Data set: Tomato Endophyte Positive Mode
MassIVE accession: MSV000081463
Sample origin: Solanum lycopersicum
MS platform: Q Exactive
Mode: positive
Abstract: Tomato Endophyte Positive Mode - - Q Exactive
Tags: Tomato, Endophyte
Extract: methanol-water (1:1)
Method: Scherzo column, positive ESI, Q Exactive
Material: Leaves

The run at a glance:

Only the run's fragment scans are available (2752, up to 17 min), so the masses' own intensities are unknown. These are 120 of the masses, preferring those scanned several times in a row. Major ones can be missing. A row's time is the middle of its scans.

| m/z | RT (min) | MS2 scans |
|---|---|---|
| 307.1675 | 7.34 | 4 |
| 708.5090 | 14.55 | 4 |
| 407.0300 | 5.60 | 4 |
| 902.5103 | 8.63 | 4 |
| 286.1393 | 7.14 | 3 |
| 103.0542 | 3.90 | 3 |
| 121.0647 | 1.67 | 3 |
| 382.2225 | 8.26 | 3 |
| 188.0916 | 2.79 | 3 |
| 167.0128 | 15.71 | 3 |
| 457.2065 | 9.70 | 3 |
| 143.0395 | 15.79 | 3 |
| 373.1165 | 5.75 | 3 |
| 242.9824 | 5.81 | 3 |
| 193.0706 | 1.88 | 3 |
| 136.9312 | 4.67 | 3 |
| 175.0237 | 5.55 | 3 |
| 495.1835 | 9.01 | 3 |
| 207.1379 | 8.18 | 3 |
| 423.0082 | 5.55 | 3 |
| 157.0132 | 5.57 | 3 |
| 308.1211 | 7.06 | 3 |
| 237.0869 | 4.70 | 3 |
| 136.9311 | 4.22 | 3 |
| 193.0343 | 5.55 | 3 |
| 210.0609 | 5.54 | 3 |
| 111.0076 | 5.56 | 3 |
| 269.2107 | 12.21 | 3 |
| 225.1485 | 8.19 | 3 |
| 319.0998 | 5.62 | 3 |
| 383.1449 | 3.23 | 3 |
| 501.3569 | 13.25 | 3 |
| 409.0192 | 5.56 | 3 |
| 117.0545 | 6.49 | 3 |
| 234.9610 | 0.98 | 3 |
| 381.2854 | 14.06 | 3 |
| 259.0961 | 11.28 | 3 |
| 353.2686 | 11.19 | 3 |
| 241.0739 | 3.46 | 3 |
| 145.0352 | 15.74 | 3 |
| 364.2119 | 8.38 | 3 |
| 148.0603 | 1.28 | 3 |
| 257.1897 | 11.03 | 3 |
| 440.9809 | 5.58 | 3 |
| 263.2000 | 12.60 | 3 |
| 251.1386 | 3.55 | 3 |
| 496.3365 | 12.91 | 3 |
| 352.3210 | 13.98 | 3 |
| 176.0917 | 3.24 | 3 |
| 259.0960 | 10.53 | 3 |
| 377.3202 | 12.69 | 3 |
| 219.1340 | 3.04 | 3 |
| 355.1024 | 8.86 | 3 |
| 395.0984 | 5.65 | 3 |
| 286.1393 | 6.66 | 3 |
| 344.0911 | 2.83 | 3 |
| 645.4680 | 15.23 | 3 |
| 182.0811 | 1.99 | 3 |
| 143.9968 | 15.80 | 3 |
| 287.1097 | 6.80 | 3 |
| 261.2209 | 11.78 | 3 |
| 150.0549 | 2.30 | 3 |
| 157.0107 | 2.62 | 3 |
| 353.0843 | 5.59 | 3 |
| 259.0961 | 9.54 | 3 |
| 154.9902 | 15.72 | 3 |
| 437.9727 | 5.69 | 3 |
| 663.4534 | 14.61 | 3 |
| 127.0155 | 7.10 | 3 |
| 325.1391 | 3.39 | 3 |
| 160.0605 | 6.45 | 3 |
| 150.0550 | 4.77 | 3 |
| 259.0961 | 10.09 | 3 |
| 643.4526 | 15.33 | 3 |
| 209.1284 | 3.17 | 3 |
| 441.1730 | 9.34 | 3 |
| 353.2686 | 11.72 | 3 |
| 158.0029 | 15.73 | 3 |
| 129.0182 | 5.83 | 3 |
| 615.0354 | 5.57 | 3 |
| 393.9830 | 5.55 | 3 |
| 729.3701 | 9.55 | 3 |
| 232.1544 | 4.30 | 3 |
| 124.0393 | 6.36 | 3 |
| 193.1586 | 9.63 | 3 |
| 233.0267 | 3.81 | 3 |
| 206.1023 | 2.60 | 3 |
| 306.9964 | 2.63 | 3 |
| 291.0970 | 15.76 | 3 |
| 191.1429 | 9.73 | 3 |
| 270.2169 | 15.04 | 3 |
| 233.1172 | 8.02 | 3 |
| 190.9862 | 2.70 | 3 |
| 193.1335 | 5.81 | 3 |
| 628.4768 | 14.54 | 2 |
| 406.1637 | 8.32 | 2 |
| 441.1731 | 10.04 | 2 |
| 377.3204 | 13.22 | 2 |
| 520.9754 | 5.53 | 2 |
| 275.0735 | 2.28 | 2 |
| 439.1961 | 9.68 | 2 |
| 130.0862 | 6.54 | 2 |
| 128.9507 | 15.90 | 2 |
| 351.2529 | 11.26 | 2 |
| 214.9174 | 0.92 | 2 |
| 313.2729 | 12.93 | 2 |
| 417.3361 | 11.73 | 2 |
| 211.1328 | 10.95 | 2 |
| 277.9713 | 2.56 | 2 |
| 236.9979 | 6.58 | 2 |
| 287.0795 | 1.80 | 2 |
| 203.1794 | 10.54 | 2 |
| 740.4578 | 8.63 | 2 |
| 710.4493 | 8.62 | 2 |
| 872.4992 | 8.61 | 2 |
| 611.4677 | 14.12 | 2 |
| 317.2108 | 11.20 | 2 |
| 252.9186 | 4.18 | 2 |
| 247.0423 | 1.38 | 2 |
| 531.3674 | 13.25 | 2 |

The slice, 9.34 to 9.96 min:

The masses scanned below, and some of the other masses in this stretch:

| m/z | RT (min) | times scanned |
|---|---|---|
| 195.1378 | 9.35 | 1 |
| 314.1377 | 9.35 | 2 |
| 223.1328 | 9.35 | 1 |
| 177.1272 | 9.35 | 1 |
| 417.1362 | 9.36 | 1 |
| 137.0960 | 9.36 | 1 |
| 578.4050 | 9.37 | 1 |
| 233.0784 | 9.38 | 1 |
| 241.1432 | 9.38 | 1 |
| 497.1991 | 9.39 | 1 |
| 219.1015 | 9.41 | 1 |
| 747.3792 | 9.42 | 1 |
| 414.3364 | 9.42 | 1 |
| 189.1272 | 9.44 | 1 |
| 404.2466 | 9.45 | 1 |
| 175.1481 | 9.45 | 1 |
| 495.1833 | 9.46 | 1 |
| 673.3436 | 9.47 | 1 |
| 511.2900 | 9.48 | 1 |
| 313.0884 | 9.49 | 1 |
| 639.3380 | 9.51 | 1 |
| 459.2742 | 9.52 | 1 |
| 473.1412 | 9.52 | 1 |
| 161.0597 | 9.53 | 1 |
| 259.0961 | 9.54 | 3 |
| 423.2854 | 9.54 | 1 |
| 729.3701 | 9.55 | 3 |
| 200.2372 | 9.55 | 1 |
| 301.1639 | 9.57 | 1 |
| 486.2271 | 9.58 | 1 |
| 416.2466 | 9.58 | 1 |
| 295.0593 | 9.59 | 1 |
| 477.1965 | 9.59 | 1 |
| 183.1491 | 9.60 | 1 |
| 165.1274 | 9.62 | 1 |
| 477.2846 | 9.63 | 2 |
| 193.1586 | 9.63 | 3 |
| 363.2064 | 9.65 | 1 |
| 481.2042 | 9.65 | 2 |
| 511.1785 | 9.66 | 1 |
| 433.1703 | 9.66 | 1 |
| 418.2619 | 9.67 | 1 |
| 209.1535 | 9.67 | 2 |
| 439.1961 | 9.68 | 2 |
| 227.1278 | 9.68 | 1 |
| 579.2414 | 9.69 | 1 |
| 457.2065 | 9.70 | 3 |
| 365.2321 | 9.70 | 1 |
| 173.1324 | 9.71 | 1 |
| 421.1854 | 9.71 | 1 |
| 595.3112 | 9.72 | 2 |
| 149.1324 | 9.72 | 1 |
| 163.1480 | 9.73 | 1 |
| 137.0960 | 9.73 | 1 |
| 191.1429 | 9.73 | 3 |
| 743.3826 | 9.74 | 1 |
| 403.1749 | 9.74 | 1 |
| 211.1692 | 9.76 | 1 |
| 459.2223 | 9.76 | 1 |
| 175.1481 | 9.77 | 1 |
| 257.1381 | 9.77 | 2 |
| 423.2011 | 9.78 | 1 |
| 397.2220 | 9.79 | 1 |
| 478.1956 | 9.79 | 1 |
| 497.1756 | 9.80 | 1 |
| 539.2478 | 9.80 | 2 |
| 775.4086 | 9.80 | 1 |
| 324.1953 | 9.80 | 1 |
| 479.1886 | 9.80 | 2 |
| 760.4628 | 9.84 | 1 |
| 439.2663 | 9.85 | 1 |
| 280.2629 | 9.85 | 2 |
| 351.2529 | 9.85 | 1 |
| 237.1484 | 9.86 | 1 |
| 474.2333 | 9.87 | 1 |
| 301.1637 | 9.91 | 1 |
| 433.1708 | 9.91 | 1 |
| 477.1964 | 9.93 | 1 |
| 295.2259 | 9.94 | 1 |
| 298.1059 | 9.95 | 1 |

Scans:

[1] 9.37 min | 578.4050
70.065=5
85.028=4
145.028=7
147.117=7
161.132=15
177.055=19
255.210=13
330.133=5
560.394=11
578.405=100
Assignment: Composition C33H56NO7+; not identified further. Estimated probability 0.99. Likely class: Steroids and steroid derivatives.
Peak formulas, by exact mass: 578.405: C33H56NO7+ (precursor); 560.394: C33H54NO6+ (loss of H2O); 255.210: C19H27+; 177.055: C10H9O3+; 161.132: C12H17+; 147.117: C11H15+; 145.028: C9H5O2+; 85.028: C4H5O2+; 70.065: C4H8N+

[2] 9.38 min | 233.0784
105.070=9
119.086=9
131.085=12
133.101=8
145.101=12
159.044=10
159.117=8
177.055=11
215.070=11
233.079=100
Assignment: Likely formula C11H14O4 ([M+Na]+, ion C11H14NaO4+). Estimated probability 0.83.
Peak formulas, by exact mass: 233.079: C11H14NaO4+ (precursor); 177.055: C10H9O3+; 159.044: C10H7O2+; 131.085: C10H11+ (loss of CH3NaO4); 119.086: C9H11+ (loss of C2H3NaO4); 105.070: C8H9+ (loss of C3H5NaO4)

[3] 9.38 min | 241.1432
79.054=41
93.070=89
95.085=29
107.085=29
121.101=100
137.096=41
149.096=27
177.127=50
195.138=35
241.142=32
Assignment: Likely formula C13H20O4 ([M+H]+, ion C13H21O4+). Estimated probability 0.82.
Peak formulas, by exact mass: 241.142: C13H21O4+ (precursor); 195.138: C12H19O2+ (loss of CH2O2); 177.127: C12H17O+ (loss of CH2O2 + H2O); 149.096: C10H13O+ (loss of C3H8O3); 137.096: C9H13O+ (loss of C4H8O3); 121.101: C9H13+ (loss of C4H8O4); 107.085: C8H11+ (loss of C5H10O4); 95.085: C7H11+ (loss of C6H10O4); 93.070: C7H9+ (loss of C6H12O4); 79.054: C6H7+ (loss of C7H14O4)

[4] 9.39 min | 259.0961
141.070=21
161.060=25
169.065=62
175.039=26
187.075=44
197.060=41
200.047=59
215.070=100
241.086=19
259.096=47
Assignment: Composition C15H15O4+; not identified further. Estimated probability 0.99.
Peak formulas, by exact mass: 259.096: C15H15O4+ (precursor); 241.086: C15H13O3+ (loss of H2O); 215.070: C13H11O3+ (loss of C2H4O); 200.047: C12H8O3+•; 197.060: C13H9O2+ (loss of C2H6O2); 187.075: C12H11O2+ (loss of C3H4O2); 175.039: C10H7O3+ (loss of C5H8O); 169.065: C12H9O+ (loss of C3H6O3); 161.060: C10H9O2+ (loss of C5H6O2); 141.070: C11H9+ (loss of C4H6O4)

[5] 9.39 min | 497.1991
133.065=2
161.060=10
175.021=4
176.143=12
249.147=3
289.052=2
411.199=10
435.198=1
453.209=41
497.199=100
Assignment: Likely formula C22H34O11 ([M+Na]+, ion C22H34NaO11+). Estimated probability 0.85.
Peak formulas, by exact mass: 497.199: C22H34NaO11+ (precursor); 453.209: C21H34NaO9+ (loss of CO2); 411.199: C19H32NaO8+ (loss of C3H2O3); 249.147: C13H22NaO3+; 175.021: C4H8NaO6+; 161.060: C10H9O2+; 133.065: C9H9O+

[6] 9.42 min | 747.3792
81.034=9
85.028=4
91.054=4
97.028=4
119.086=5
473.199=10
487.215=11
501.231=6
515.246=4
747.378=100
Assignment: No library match. Formula: undetermined. By mass alone: 119.086 C9H11+, 97.028 C5H5O2+, 91.054 C7H7+, 85.028 C4H5O2+, 81.034 C5H5O+.

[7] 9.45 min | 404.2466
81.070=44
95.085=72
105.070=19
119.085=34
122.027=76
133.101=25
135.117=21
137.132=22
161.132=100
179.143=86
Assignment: Likely formula C20H37NO5S ([M+H]+, ion C20H38NO5S+). Estimated probability 0.89.
Peak formulas, by exact mass: 179.143: C12H19O+; 161.132: C12H17+; 137.132: C10H17+; 135.117: C10H15+; 133.101: C10H13+; 122.027: C3H8NO2S+; 119.085: C9H11+; 105.070: C8H9+; 95.085: C7H11+; 81.070: C6H9+

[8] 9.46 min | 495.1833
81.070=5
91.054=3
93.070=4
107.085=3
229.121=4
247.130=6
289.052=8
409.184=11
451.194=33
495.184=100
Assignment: Best ion formula, uncertain: C22H32NaO11+. Estimated probability 0.80.
Peak formulas, by exact mass: 495.184: C22H32NaO11+ (precursor); 451.194: C21H32NaO9+ (loss of CO2); 409.184: C19H30NaO8+ (loss of C3H2O3); 289.052: C9H14NaO9+; 247.130: C13H20NaO3+; 229.121: C13H18NaO2+; 107.085: C8H11+; 93.070: C7H9+; 91.054: C7H7+; 81.070: C6H9+

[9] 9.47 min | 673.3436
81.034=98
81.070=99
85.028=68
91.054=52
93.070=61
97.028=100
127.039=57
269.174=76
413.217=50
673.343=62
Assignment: Best ion formula, uncertain: C33H53O14+. Estimated probability 0.81.
Peak formulas, by exact mass: 673.343: C33H53O14+ (precursor); 413.217: C21H33O8+; 269.174: C15H25O4+; 127.039: C6H7O3+; 97.028: C5H5O2+; 93.070: C7H9+; 91.054: C7H7+; 85.028: C4H5O2+; 81.070: C6H9+; 81.034: C5H5O+

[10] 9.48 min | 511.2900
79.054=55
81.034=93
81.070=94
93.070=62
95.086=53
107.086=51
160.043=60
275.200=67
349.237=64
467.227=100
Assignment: Best ion formula, uncertain: C27H43O9+. Estimated probability 0.81.
Peak formulas, by exact mass: 467.227: C24H35O9+ (loss of C3H8); 349.237: C21H33O4+ (loss of C6H10O5); 275.200: C18H27O2+; 107.086: C8H11+; 95.086: C7H11+; 93.070: C7H9+; 81.070: C6H9+; 81.034: C5H5O+; 79.054: C6H7+

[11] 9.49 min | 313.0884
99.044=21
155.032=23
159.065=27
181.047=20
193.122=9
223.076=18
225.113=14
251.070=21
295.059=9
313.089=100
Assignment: Best ion formula, uncertain: C12H18NaO8+. This scan alone may not settle the call. Estimated probability 0.72.
Peak formulas, by exact mass: 313.089: C12H18NaO8+ (precursor); 181.047: C7H10NaO4+ (loss of C5H8O4); 159.065: C7H11O4+ (loss of C5H7NaO4); 155.032: C5H8NaO4+ (loss of C7H10O4); 99.044: C5H7O2+

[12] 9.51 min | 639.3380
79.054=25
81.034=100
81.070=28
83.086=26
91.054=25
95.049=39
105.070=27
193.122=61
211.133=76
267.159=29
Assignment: Best ion formula, uncertain: C33H51O12+. Estimated probability 0.81.
Peak formulas, by exact mass: 267.159: C15H23O4+; 211.133: C12H19O3+; 193.122: C12H17O2+; 105.070: C8H9+; 95.049: C6H7O+; 91.054: C7H7+; 83.086: C6H11+; 81.070: C6H9+; 81.034: C5H5O+; 79.054: C6H7+

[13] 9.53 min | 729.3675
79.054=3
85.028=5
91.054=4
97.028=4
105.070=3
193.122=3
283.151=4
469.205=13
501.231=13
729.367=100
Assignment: Best ion formula, uncertain: C34H58NaO15+. Estimated probability 0.77.
Peak formulas, by exact mass: 729.367: C34H58NaO15+ (precursor); 501.231: C22H38NaO11+; 469.205: C21H34NaO10+; 283.151: C13H24NaO5+; 193.122: C12H17O2+; 105.070: C8H9+; 97.028: C5H5O2+; 91.054: C7H7+; 85.028: C4H5O2+; 79.054: C6H7+

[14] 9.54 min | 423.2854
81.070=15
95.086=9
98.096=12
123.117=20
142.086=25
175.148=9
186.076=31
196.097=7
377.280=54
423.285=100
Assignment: Best ion formula, uncertain: C23H39N2O5+. Estimated probability 0.80.
Peak formulas, by exact mass: 423.285: C23H39N2O5+ (precursor); 377.280: C22H37N2O3+ (loss of CH2O2); 196.097: C10H14NO3+; 186.076: C8H12NO4+; 175.148: C13H19+; 142.086: C7H12NO2+; 123.117: C9H15+; 98.096: C6H12N+; 95.086: C7H11+; 81.070: C6H9+

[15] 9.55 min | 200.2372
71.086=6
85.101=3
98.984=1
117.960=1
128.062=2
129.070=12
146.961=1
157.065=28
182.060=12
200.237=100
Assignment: Best ion formula, uncertain: C13H30N+.

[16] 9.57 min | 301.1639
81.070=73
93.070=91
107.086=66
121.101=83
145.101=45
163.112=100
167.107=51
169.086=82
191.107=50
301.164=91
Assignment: Best ion formula, uncertain: C15H25O6+. Estimated probability 0.76.
Peak formulas, by exact mass: 301.164: C15H25O6+ (precursor); 191.107: C12H15O2+; 169.086: C9H13O3+ (loss of C6H12O3); 167.107: C10H15O2+ (loss of C5H10O4); 163.112: C11H15O+ (loss of C4H10O5); 145.101: C11H13+; 121.101: C9H13+ (loss of C6H12O6); 107.086: C8H11+ (loss of C7H14O6); 93.070: C7H9+; 81.070: C6H9+

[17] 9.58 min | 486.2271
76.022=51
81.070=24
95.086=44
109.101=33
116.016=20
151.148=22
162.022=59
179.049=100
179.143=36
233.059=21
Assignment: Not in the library, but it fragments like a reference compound (CC(C)=CCCC(C)=CCNC(CCC(=O)NC(CS)C(=O)NCC(=O)O)C(=O)O) offset by +42.0106 = +C2H2O. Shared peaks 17, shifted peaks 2. Likely C22H35N3O7S, observed as [M+H]+. The link is tentative.
Peak formulas, by exact mass: 179.143: C12H19O+; 162.022: C5H8NO3S+; 116.016: C4H6NOS+; 109.101: C8H13+; 95.086: C7H11+; 81.070: C6H9+; 76.022: C2H6NS+

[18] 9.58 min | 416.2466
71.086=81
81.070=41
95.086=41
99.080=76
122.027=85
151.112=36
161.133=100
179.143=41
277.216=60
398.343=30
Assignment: Best ion formula, uncertain: C21H38NO5S+. This scan alone may not settle the call. Estimated probability 0.65.
Peak formulas, by exact mass: 277.216: C18H29O2+ (loss of C3H9NO3S); 179.143: C12H19O+; 161.133: C12H17+; 151.112: C10H15O+; 122.027: C3H8NO2S+; 99.080: C6H11O+; 95.086: C7H11+; 81.070: C6H9+; 71.086: C5H11+

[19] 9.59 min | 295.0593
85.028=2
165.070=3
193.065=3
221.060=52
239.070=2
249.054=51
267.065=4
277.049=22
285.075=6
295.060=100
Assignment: Composition C17H11O5+; not identified further. Estimated probability 0.97.
Structure candidates for C17H12O6 [M+H-H2O]+, most likely first: 6% O=C(O)C=Cc1cc(O)c2c(c1)C=Cc1cc(O)c(O)cc1O2; 5% O=C(O)c1cc(-c2ccc(O)c(O)c2)c2cc(O)c(O)cc2c1; 89% none of these
Peak formulas, by exact mass: 295.060: C17H11O5+ (precursor); 277.049: C17H9O4+ (loss of H2O); 267.065: C16H11O4+ (loss of CO); 249.054: C16H9O3+ (loss of CH2O2); 239.070: C15H11O3+ (loss of C2O2); 221.060: C15H9O2+ (loss of C2H2O3); 193.065: C14H9O+ (loss of C3H2O4); 165.070: C13H9+ (loss of C4H2O5)

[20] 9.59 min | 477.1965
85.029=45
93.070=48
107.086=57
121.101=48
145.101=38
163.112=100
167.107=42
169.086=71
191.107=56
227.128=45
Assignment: Likely formula C21H32O12 ([M+H]+, ion C21H33O12+). Estimated probability 0.71.
Peak formulas, by exact mass: 227.128: C12H19O4+; 191.107: C12H15O2+; 169.086: C9H13O3+; 167.107: C10H15O2+; 163.112: C11H15O+; 145.101: C11H13+; 121.101: C9H13+; 107.086: C8H11+; 93.070: C7H9+; 85.029: C4H5O2+

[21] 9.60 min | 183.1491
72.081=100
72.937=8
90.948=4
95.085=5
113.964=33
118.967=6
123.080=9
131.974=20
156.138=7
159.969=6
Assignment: Likely formula C10H18N2O ([M+H]+, ion C10H19N2O+). Estimated probability 0.80.
Peak formulas, by exact mass: 156.138: C9H18NO+ (loss of HCN); 123.080: C8H11O+ (loss of C2H8N2); 95.085: C7H11+ (loss of C3H8N2O); 72.081: C4H10N+ (loss of C6H9NO)

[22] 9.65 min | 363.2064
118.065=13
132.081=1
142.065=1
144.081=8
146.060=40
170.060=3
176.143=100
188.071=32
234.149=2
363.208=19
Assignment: Best ion formula, uncertain: C23H27N2O2+. Estimated probability 0.83.
Peak formulas, by exact mass: 363.208: C23H27N2O2+ (precursor); 188.071: C11H10NO2+ (loss of C12H17N); 176.143: C12H18N+ (loss of C11H9NO2); 146.060: C9H8NO+; 144.081: C10H10N+; 118.065: C8H8N+

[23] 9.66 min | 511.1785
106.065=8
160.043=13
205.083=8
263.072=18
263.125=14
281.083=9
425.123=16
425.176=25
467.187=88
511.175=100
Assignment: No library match. Formula: undetermined. By mass alone: 106.065 C7H8N+.

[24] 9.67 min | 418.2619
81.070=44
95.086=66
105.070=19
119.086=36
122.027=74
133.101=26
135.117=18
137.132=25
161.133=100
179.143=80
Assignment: Likely formula C21H39NO5S ([M+H]+, ion C21H40NO5S+). Estimated probability 0.97.
Peak formulas, by exact mass: 179.143: C12H19O+; 161.133: C12H17+; 137.132: C10H17+; 135.117: C10H15+; 133.101: C10H13+; 122.027: C3H8NO2S+; 119.086: C9H11+; 105.070: C8H9+; 95.086: C7H11+; 81.070: C6H9+

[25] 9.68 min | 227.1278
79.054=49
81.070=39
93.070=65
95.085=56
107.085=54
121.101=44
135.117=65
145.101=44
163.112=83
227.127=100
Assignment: Composition C12H19O4+; not identified further. This scan alone may not settle the call. Estimated probability 0.96.
Peak formulas, by exact mass: 227.127: C12H19O4+ (precursor); 163.112: C11H15O+ (loss of CH2O2 + H2O); 145.101: C11H13+; 135.117: C10H15+ (loss of C2H4O4); 121.101: C9H13+ (loss of C3H6O4); 107.085: C8H11+ (loss of C4H8O4); 95.085: C7H11+ (loss of C5H8O4); 93.070: C7H9+ (loss of C5H10O4); 81.070: C6H9+ (loss of C6H10O4); 79.054: C6H7+ (loss of C6H12O4)

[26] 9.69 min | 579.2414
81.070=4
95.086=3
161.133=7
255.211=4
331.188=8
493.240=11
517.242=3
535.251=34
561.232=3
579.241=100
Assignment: Likely formula C27H40O12 ([M+Na]+, ion C27H40NaO12+). Estimated probability 0.91.
Peak formulas, by exact mass: 579.241: C27H40NaO12+ (precursor); 561.232: C27H38NaO11+ (loss of H2O); 535.251: C26H40NaO10+ (loss of CO2); 517.242: C26H38NaO9+ (loss of CH2O3); 493.240: C24H38NaO9+ (loss of C3H2O3); 331.188: C18H28NaO4+; 255.211: C19H27+; 161.133: C12H17+; 95.086: C7H11+; 81.070: C6H9+

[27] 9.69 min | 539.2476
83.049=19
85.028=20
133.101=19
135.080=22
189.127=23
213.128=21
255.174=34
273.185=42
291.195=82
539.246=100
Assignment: Composition C27H39O11+; not identified further. Estimated probability 0.97.
Peak formulas, by exact mass: 539.246: C27H39O11+ (precursor); 291.195: C18H27O3+; 273.185: C18H25O2+; 255.174: C18H23O+; 213.128: C15H17O+; 189.127: C13H17O+; 135.080: C9H11O+; 133.101: C10H13+; 85.028: C4H5O2+; 83.049: C5H7O+

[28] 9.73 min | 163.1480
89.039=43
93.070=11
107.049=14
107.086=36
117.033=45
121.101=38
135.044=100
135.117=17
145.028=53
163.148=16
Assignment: Composition C12H19+; not identified further.

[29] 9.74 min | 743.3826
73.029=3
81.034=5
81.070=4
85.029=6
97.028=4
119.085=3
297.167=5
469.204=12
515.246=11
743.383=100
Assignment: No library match. Formula candidates: C35H60NaO15+ 0.32. By mass alone: 119.085 C9H11+, 97.028 C5H5O2+, 85.029 C4H5O2+, 81.070 C6H9+, 81.034 C5H5O+, 73.029 C3H5O2+.

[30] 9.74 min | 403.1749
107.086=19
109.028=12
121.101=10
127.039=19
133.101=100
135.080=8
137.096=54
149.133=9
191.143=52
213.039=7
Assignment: Likely formula C22H26O7 ([M+H]+, ion C22H27O7+). Estimated probability 0.81.
Peak formulas, by exact mass: 213.039: C9H9O6+ (loss of C13H18O); 191.143: C13H19O+; 149.133: C11H17+; 137.096: C9H13O+; 135.080: C9H11O+; 133.101: C10H13+; 127.039: C6H7O3+; 121.101: C9H13+; 109.028: C6H5O2+; 107.086: C8H11+

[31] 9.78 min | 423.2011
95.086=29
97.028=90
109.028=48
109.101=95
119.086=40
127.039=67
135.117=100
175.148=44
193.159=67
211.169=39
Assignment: Composition C22H31O8+; not identified further. Estimated probability 0.99.
Peak formulas, by exact mass: 211.169: C13H23O2+; 193.159: C13H21O+; 175.148: C13H19+; 135.117: C10H15+; 127.039: C6H7O3+; 119.086: C9H11+; 109.101: C8H13+; 109.028: C6H5O2+; 97.028: C5H5O2+; 95.086: C7H11+

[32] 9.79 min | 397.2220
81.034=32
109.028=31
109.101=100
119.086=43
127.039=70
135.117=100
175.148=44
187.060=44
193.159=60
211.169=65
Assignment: Likely formula C21H32O7 ([M+H]+, ion C21H33O7+). Estimated probability 0.78.
Peak formulas, by exact mass: 211.169: C13H23O2+ (loss of C8H10O5); 193.159: C13H21O+; 187.060: C8H11O5+; 175.148: C13H19+; 135.117: C10H15+; 127.039: C6H7O3+; 119.086: C9H11+; 109.101: C8H13+; 109.028: C6H5O2+; 81.034: C5H5O+

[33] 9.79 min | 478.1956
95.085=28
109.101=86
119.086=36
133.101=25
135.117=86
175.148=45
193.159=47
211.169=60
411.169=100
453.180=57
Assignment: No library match. Formula: undetermined. By mass alone: 135.117 C10H15+, 133.101 C10H13+, 119.086 C9H11+, 109.101 C8H13+, 95.085 C7H11+.

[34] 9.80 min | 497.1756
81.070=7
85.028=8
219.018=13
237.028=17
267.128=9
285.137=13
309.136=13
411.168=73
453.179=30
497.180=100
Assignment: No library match. Formula: undetermined. By mass alone: 85.028 C4H5O2+, 81.070 C6H9+.

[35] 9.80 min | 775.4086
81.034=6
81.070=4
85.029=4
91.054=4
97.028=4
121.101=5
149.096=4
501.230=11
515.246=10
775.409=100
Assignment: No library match. Formula: undetermined. By mass alone: 149.096 C10H13O+, 121.101 C9H13+, 97.028 C5H5O2+, 91.054 C7H7+, 85.029 C4H5O2+, 81.070 C6H9+, 81.034 C5H5O+.

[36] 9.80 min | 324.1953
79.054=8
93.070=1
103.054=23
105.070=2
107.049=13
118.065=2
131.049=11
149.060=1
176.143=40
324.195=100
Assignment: Composition C21H26NO2+; not identified further. Estimated probability 0.99.
Peak formulas, by exact mass: 324.195: C21H26NO2+ (precursor); 176.143: C12H18N+ (loss of C9H8O2); 131.049: C9H7O+ (loss of C12H19NO); 118.065: C8H8N+; 107.049: C7H7O+; 103.054: C8H7+; 79.054: C6H7+

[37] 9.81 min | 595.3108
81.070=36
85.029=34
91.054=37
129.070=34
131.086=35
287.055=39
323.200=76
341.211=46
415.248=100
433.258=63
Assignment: Composition C31H47O11+; not identified further. Estimated probability 0.97.
Peak formulas, by exact mass: 433.258: C25H37O6+ (loss of C6H10O5); 415.248: C25H35O5+ (loss of C6H12O6); 341.211: C22H29O3+; 323.200: C22H27O2+; 287.055: C15H11O6+; 131.086: C10H11+; 129.070: C10H9+; 91.054: C7H7+; 85.029: C4H5O2+; 81.070: C6H9+

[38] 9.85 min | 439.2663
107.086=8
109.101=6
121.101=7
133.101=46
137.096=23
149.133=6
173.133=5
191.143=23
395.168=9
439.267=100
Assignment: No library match. Formula candidates: C22H40NaO7+ 0.20. By mass alone: 173.133 C13H17+, 149.133 C11H17+, 137.096 C9H13O+, 133.101 C10H13+, 121.101 C9H13+, 109.101 C8H13+, 107.086 C8H11+.

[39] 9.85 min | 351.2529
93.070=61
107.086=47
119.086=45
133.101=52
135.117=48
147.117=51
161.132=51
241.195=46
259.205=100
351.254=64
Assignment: Likely formula C21H34O4 ([M+H]+, ion C21H35O4+). Estimated probability 0.93.
Peak formulas, by exact mass: 351.254: C21H35O4+ (precursor); 259.205: C18H27O+ (loss of C3H8O3); 241.195: C18H25+; 161.132: C12H17+ (loss of C9H18O4); 147.117: C11H15+; 135.117: C10H15+; 133.101: C10H13+; 119.086: C9H11+; 107.086: C8H11+; 93.070: C7H9+

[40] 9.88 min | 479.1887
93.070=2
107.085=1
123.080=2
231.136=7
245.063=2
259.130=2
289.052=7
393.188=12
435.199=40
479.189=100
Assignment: Likely formula C22H32O10 ([M+Na]+, ion C22H32NaO10+). Estimated probability 0.99.
Structure candidates for C22H32O10 [M+Na]+, most likely first: 10% CC1=CC(=O)CC(C)(C)C1C=CC(C)OC1OC(COC(=O)CC(=O)O)C(O)C(O)C1O (in silico); 90% none of these
Peak formulas, by exact mass: 479.189: C22H32NaO10+ (precursor); 435.199: C21H32NaO8+ (loss of CO2); 393.188: C19H30NaO7+ (loss of C3H2O3); 289.052: C9H14NaO9+ (loss of C13H18O); 259.130: C14H20NaO3+; 245.063: C8H14NaO7+; 231.136: C13H20NaO2+; 123.080: C8H11O+

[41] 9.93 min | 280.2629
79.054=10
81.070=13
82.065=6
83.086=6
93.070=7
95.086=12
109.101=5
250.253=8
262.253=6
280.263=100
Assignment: Composition C18H34NO+; not identified further. Estimated probability 0.98.
Peak formulas, by exact mass: 280.263: C18H34NO+ (precursor); 262.253: C18H32N+ (loss of H2O); 250.253: C17H32N+ (loss of CH2O); 109.101: C8H13+ (loss of C10H21NO); 95.086: C7H11+ (loss of C11H23NO); 93.070: C7H9+ (loss of C11H25NO); 83.086: C6H11+ (loss of C12H23NO); 82.065: C5H8N+ (loss of C13H26O); 81.070: C6H9+ (loss of C12H25NO); 79.054: C6H7+

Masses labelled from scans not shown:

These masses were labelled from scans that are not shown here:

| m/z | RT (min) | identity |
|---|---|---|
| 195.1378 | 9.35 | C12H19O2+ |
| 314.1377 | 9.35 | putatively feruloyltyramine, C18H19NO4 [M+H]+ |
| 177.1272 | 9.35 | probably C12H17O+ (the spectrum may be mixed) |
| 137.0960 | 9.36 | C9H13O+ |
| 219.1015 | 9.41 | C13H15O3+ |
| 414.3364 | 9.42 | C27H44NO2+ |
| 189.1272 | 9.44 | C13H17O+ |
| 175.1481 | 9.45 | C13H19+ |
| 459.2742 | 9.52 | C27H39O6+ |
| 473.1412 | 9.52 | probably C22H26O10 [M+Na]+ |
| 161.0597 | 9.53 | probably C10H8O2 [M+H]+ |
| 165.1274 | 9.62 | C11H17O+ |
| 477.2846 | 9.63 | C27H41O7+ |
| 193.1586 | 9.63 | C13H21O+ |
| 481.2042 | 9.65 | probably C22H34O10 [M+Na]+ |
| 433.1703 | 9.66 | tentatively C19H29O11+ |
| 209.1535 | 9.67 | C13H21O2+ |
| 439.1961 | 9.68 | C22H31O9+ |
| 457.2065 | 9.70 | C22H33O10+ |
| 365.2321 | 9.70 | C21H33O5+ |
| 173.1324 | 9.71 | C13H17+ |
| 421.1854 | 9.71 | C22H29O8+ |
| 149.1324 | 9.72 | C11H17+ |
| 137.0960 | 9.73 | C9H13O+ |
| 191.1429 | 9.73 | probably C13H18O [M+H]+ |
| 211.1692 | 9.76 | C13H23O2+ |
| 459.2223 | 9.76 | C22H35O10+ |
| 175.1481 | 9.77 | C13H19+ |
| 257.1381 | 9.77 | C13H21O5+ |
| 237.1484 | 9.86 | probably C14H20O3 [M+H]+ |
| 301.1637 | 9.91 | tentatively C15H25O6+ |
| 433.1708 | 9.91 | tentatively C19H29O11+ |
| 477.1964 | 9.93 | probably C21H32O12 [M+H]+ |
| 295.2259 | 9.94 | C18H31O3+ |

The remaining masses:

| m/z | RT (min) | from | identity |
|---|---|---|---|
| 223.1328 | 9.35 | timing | probably [M+H-H2O]+ of the molecule that gives 241.1432 (C13H20O4) |
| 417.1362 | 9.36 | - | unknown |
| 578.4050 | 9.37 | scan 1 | C33H56NO7+ |
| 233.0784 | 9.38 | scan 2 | probably C11H14O4 [M+Na]+ |
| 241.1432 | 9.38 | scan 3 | probably C13H20O4 [M+H]+ |
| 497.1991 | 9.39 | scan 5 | probably C22H34O11 [M+Na]+ |
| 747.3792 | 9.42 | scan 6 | unknown |
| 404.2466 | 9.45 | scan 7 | probably C20H37NO5S [M+H]+ |
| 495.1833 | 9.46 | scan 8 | tentatively C22H32NaO11+ |
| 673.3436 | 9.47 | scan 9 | tentatively C33H53O14+ |
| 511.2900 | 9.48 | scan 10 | tentatively C27H43O9+ |
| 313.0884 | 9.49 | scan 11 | tentatively C12H18NaO8+ |
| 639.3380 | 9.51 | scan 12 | tentatively C33H51O12+ |
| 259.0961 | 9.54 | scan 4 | C15H15O4+ |
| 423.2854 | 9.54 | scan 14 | tentatively C23H39N2O5+ |
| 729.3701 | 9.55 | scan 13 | tentatively C34H58NaO15+ |
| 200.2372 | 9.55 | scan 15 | tentatively C13H30N+ |
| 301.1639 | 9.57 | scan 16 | tentatively C15H25O6+ |
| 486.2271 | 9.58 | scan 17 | probably C22H35N3O7S [M+H]+ |
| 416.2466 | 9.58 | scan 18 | tentatively C21H38NO5S+ |
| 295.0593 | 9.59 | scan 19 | C17H11O5+ |
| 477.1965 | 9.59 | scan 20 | probably C21H32O12 [M+H]+ |
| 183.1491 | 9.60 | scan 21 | probably C10H18N2O [M+H]+ |
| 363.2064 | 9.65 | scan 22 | tentatively C23H27N2O2+ |
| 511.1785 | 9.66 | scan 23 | unknown |
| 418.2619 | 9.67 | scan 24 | probably C21H39NO5S [M+H]+ |
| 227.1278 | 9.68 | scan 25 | probably C12H19O4+ |
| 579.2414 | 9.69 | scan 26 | probably C27H40O12 [M+Na]+ |
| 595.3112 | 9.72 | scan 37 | C31H47O11+ |
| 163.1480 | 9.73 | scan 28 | probably C12H19+ |
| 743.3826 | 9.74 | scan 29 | unknown |
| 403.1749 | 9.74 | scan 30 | probably C22H26O7 [M+H]+ |
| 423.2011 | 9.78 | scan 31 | C22H31O8+ |
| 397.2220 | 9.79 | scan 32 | probably C21H32O7 [M+H]+ |
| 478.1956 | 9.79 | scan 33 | unknown |
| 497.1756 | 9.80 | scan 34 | unknown |
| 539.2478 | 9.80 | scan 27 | C27H39O11+ |
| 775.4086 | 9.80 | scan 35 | unknown |
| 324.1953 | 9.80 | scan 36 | C21H26NO2+ |
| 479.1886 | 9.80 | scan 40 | probably C22H32O10 [M+Na]+ |
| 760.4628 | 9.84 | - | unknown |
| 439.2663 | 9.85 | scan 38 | unknown |
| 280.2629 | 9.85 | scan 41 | C18H34NO+ |
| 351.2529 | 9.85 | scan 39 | probably C21H34O4 [M+H]+ |
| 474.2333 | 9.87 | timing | probably [M+NH4]+ of the molecule that gives 479.1886 (C22H32O10) |
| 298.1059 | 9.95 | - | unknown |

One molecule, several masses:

- At 9.38 min, 2 masses probably come from one molecule, C13H20O4: 241.1432 [M+H]+ and 223.1328 [M+H-H2O]+.
- At 9.80 min, 2 masses probably come from one molecule, C22H32O10: 479.1886 [M+Na]+ and 474.2333 [M+NH4]+.